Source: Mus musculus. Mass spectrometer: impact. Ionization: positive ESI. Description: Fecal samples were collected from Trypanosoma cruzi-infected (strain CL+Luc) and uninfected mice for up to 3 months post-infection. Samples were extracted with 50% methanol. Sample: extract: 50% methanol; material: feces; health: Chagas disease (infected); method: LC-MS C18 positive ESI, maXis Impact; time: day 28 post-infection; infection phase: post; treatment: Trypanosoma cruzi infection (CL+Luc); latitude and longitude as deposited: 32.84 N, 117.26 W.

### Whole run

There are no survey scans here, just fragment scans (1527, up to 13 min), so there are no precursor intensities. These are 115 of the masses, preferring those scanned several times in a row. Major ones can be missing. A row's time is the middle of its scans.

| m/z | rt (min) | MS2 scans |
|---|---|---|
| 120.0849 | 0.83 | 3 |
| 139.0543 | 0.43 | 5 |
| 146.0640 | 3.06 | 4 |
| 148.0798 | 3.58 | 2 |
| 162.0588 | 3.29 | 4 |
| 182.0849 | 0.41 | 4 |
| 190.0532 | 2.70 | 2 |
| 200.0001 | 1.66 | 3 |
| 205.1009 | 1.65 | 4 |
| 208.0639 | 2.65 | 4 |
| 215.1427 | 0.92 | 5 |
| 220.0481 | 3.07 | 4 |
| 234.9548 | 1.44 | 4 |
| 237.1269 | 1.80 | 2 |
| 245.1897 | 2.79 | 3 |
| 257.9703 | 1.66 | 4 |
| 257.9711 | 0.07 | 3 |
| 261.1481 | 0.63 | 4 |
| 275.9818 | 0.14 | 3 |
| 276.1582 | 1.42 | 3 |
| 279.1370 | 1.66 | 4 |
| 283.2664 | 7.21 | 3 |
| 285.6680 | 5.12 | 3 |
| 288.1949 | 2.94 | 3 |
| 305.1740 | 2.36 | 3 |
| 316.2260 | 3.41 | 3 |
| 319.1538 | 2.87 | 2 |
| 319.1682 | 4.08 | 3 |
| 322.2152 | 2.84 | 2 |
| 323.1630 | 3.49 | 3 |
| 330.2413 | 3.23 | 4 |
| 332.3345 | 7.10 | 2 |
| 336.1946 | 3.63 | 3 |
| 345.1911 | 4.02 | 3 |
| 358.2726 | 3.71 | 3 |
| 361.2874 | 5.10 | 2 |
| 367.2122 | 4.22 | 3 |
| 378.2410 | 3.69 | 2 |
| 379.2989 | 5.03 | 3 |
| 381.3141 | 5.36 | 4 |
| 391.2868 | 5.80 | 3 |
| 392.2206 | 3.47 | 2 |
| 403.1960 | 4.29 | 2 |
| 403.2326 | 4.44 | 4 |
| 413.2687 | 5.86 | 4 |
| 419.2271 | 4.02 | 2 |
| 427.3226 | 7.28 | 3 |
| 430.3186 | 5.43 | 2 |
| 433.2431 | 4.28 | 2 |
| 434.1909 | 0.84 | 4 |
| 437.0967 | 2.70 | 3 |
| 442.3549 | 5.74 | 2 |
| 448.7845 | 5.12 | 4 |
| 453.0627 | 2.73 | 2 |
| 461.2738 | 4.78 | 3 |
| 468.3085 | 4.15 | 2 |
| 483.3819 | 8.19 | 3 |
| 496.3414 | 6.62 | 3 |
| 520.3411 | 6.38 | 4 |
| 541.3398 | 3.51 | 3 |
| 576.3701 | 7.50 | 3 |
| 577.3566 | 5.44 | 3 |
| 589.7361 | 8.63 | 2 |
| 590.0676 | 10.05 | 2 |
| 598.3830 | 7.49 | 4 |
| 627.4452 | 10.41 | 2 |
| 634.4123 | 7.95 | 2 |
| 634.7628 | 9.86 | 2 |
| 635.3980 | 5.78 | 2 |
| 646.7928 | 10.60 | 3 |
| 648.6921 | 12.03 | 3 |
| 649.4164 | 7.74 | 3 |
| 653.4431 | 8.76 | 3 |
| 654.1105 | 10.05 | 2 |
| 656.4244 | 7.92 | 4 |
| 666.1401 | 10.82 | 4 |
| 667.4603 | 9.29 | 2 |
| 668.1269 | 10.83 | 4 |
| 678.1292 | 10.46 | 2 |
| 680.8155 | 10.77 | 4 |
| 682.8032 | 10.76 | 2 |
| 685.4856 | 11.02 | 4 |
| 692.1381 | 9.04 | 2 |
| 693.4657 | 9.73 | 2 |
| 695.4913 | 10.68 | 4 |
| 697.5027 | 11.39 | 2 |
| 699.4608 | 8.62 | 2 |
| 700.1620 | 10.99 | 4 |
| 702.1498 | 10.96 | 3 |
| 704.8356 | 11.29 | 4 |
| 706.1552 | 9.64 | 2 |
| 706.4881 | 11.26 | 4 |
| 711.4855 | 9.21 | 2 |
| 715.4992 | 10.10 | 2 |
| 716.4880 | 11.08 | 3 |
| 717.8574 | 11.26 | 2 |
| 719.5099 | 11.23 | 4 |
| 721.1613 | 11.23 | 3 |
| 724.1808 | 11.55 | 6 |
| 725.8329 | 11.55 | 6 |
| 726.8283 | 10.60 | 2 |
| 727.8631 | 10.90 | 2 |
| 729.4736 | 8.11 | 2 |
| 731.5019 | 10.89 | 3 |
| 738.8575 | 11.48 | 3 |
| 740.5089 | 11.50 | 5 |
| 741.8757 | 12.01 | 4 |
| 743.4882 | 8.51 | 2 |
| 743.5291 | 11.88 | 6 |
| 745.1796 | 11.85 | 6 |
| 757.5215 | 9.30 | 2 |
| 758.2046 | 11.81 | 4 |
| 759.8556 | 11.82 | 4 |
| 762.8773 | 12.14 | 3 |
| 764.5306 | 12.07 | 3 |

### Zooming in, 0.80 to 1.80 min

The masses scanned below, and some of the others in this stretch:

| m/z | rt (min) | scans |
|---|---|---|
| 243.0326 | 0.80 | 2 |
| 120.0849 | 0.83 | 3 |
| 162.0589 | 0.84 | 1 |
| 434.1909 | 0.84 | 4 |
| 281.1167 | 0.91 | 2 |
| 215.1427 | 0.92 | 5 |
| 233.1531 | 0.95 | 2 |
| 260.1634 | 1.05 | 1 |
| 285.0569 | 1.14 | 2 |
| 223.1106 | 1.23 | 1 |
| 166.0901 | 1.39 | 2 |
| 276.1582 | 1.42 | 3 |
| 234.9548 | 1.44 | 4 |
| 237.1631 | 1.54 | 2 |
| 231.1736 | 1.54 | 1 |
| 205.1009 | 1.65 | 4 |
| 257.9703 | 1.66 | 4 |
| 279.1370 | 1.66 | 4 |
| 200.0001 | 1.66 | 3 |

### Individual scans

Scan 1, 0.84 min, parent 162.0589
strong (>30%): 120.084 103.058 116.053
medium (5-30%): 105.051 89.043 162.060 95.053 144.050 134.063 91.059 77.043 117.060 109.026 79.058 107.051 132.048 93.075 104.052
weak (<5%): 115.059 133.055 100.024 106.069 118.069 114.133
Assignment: Likely formula C6H11NO2S ([M+H]+, ion C6H12NO2S+). A better scan would help confirm this.
Assigned peaks:
  77.043 C3H9S+ (loss of C3H3NO2)
  89.043 C4H9S+ (loss of C2H3NO2)
  91.059 C4H11S+ (loss of C2HNO2)
  100.024 C4H6NS+ (loss of C2H6O2)
  103.058 C5H11S+ (loss of CHNO2)
  104.052 C4H10NS+ (loss of C2H2O2)
  106.069 C4H12NS+ (loss of C2O2)
  116.053 C5H10NS+ (loss of CH2O2)
  118.069 C5H12NS+ (loss of CO2)
  132.048 C5H10NOS+ (loss of CH2O)
  134.063 C5H12NOS+ (loss of CO)
  162.060 C6H12NO2S+ (precursor)

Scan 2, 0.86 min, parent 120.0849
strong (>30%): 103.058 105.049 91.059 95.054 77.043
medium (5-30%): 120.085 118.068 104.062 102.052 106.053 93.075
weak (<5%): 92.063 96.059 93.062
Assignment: Tentative composition C5H14NS+. This spectrum alone may not be enough to confirm it.
Assigned peaks:
  77.043 C3H9S+ (loss of C2H5N)
  91.059 C4H11S+ (loss of CH3N)
  103.058 C5H11S+ (loss of NH3)
  120.085 C5H14NS+ (precursor)

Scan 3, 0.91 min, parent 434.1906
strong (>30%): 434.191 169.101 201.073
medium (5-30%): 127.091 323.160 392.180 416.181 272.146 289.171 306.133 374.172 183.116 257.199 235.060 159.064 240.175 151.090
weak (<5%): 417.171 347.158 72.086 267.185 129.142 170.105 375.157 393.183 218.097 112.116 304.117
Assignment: Likely formula C17H31N5O4S2 ([M+H]+, ion C17H32N5O4S2+). Likely class: Carboxylic acids and derivatives.
Assigned peaks:
  169.101 C13H13+
  257.199 C12H25N4O2+ (loss of C5H7NO2S2)
  272.146 C12H22N3O2S+ (loss of C5H10N2O2S)
  289.171 C12H25N4O2S+ (loss of C5H7NO2S)
  304.117 C12H22N3O2S2+ (loss of C5H10N2O2)
  306.133 C12H24N3O2S2+ (loss of C5H8N2O2)
  323.160 C12H27N4O2S2+ (loss of C5H5NO2)
  374.172 C15H28N5O2S2+ (loss of C2H4O2)
  375.157 C15H27N4O3S2+ (loss of C2H5NO)
  392.180 C15H30N5O3S2+ (loss of C2H2O)
  416.181 C17H30N5O3S2+ (loss of H2O)
  434.191 C17H32N5O4S2+ (precursor)

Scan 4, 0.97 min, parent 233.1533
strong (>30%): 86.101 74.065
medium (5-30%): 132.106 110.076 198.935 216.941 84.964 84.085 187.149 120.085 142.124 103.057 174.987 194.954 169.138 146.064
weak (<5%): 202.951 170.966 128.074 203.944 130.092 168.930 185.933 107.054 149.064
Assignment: Losses from the precursor: CH2O2 to 187.149. Formula: undetermined. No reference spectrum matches.

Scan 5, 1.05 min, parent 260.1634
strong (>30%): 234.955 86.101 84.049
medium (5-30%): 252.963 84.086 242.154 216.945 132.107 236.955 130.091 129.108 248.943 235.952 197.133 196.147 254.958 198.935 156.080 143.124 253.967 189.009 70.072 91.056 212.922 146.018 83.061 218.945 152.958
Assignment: Tentative composition C11H22N3O4+. A better scan would help confirm this. Much of the strong signal is not assigned to this ion.

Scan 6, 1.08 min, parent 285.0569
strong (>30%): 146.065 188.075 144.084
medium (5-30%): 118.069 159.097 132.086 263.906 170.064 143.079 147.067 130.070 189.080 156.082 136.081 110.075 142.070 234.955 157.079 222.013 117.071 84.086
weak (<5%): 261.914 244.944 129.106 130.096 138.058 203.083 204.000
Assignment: The ion is C11H13N2O5S+. Much of the strong signal is not assigned to this ion.

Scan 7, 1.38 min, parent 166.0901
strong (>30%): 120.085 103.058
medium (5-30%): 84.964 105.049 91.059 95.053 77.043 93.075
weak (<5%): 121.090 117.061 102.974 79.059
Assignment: Losses from the precursor: CH2O2 to 120.085. Tentative formulas, best first: C6H16NO2S+ 0.64. If right, neutral C6H15NO2S, [M+H]+. Under C6H16NO2S+: assigned product ions: 120.085 C5H14NS+, 103.058 C5H11S+, 91.059 C4H11S+, 77.043 C3H9S+. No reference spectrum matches.

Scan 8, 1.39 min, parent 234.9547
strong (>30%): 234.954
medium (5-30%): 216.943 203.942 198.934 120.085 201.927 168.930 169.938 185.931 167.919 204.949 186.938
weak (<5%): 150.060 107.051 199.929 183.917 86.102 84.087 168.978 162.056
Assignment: Reads as inorganic or metal-containing ion.

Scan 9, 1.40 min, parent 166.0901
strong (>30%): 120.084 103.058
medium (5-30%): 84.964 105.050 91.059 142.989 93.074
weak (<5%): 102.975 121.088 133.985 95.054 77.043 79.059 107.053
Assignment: Losses from the precursor: CH2O2 to 120.084. Tentative formulas, best first: C6H16NO2S+ 0.57. If right, neutral C6H15NO2S, [M+H]+. Under C6H16NO2S+: fragment formulas: 120.084 C5H14NS+, 103.058 C5H11S+, 91.059 C4H11S+. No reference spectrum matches.

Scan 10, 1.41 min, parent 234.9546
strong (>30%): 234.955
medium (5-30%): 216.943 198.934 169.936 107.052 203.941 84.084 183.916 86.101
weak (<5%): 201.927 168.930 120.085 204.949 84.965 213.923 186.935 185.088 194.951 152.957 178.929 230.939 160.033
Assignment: Reads as inorganic or metal-containing ion.

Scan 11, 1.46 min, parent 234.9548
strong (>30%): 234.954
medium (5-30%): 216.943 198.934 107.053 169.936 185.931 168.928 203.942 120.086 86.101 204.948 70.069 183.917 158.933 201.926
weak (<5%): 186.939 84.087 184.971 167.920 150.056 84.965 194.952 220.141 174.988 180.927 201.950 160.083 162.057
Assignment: Reads as inorganic or metal-containing ion.

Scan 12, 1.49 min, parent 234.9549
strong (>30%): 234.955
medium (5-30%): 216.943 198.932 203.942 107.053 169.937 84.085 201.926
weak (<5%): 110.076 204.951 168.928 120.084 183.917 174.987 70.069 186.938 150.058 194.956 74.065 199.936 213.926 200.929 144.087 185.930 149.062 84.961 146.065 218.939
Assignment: Reads as inorganic or metal-containing ion.

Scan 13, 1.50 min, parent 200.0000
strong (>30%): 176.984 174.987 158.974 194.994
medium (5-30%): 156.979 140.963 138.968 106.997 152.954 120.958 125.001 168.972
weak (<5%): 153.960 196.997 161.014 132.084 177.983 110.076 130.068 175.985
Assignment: Reads as inorganic or metal-containing ion.

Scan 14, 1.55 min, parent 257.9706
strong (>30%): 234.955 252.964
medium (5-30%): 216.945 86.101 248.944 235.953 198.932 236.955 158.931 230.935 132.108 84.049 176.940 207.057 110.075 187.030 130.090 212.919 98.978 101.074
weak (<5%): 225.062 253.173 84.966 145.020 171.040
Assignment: Reads as inorganic or metal-containing ion.

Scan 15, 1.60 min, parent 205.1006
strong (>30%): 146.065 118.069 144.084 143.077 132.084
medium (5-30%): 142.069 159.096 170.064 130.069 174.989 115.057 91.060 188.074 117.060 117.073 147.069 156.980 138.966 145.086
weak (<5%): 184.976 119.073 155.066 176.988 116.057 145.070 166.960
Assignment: Likely formula C11H12N2O2 ([M+H]+, ion C11H13N2O2+). Much of the strong signal is not assigned to this ion.

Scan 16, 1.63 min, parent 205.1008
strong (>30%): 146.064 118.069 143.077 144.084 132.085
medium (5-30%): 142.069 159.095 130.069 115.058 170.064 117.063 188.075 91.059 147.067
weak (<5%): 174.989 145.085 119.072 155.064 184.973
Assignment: Likely formula C11H12N2O2 ([M+H]+, ion C11H13N2O2+). Much of the strong signal is not assigned to this ion.

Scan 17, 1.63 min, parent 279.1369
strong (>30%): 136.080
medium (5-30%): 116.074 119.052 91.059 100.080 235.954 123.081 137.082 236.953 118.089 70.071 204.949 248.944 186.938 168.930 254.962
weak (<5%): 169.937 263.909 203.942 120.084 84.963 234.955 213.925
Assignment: Tentative composition C14H19N2O4+. A better scan would help confirm this. Much of the strong signal is not assigned to this ion.

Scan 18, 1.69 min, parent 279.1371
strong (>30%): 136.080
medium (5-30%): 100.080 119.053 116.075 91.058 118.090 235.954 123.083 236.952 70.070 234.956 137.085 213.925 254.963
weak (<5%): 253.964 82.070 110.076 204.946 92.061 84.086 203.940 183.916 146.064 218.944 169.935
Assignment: Tentative composition C14H19N2O4+. Much of the strong signal is not assigned to this ion.

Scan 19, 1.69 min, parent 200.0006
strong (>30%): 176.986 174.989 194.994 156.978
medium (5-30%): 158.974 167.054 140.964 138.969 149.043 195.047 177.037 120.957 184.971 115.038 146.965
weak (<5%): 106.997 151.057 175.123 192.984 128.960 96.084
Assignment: Reads as inorganic or metal-containing ion.

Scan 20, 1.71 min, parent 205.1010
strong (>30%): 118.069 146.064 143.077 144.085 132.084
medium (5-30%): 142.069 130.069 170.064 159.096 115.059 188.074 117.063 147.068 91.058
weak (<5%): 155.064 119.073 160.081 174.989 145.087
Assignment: Likely formula C11H12N2O2 ([M+H]+, ion C11H13N2O2+). Much of the strong signal is not assigned to this ion.

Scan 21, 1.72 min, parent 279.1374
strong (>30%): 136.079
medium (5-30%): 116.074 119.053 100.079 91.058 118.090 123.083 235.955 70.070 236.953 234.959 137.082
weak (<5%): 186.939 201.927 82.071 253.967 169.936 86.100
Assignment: Tentative composition C14H19N2O4+. A better scan would help confirm this. Much of the strong signal is not assigned to this ion.

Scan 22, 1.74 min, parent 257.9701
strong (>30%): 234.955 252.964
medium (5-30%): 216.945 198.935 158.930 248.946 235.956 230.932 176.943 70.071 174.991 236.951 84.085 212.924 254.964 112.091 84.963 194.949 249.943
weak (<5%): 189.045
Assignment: Reads as inorganic or metal-containing ion.

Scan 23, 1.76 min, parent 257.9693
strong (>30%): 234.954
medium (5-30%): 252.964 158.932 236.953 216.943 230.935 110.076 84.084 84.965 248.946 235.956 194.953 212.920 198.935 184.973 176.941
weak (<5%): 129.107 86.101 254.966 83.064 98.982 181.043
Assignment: Reads as inorganic or metal-containing ion.

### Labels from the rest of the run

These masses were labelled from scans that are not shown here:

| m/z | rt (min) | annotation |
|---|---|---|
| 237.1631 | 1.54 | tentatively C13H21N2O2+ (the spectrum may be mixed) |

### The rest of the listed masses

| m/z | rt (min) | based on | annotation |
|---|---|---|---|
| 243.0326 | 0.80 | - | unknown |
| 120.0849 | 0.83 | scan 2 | tentatively C5H14NS+ |
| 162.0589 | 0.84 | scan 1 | probably C6H11NO2S [M+H]+ |
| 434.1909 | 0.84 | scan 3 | probably C17H31N5O4S2 [M+H]+ |
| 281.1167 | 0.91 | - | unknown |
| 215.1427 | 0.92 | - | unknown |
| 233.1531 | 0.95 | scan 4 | unknown |
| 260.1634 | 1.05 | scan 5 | tentatively C11H22N3O4+ (the spectrum may be mixed) |
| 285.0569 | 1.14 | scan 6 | probably C11H13N2O5S+ (the spectrum may be mixed) |
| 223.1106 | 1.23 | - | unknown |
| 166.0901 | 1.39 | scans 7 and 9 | unknown |
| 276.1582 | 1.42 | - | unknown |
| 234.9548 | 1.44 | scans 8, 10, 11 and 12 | probably an inorganic or metal-containing ion |
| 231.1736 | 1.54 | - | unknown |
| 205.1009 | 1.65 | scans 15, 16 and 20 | probably C11H12N2O2 [M+H]+ (the spectrum may be mixed) |
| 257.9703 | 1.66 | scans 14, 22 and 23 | probably an inorganic or metal-containing ion |
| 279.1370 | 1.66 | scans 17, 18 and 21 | tentatively C14H19N2O4+ (the spectrum may be mixed) |
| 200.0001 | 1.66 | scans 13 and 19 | probably an inorganic or metal-containing ion |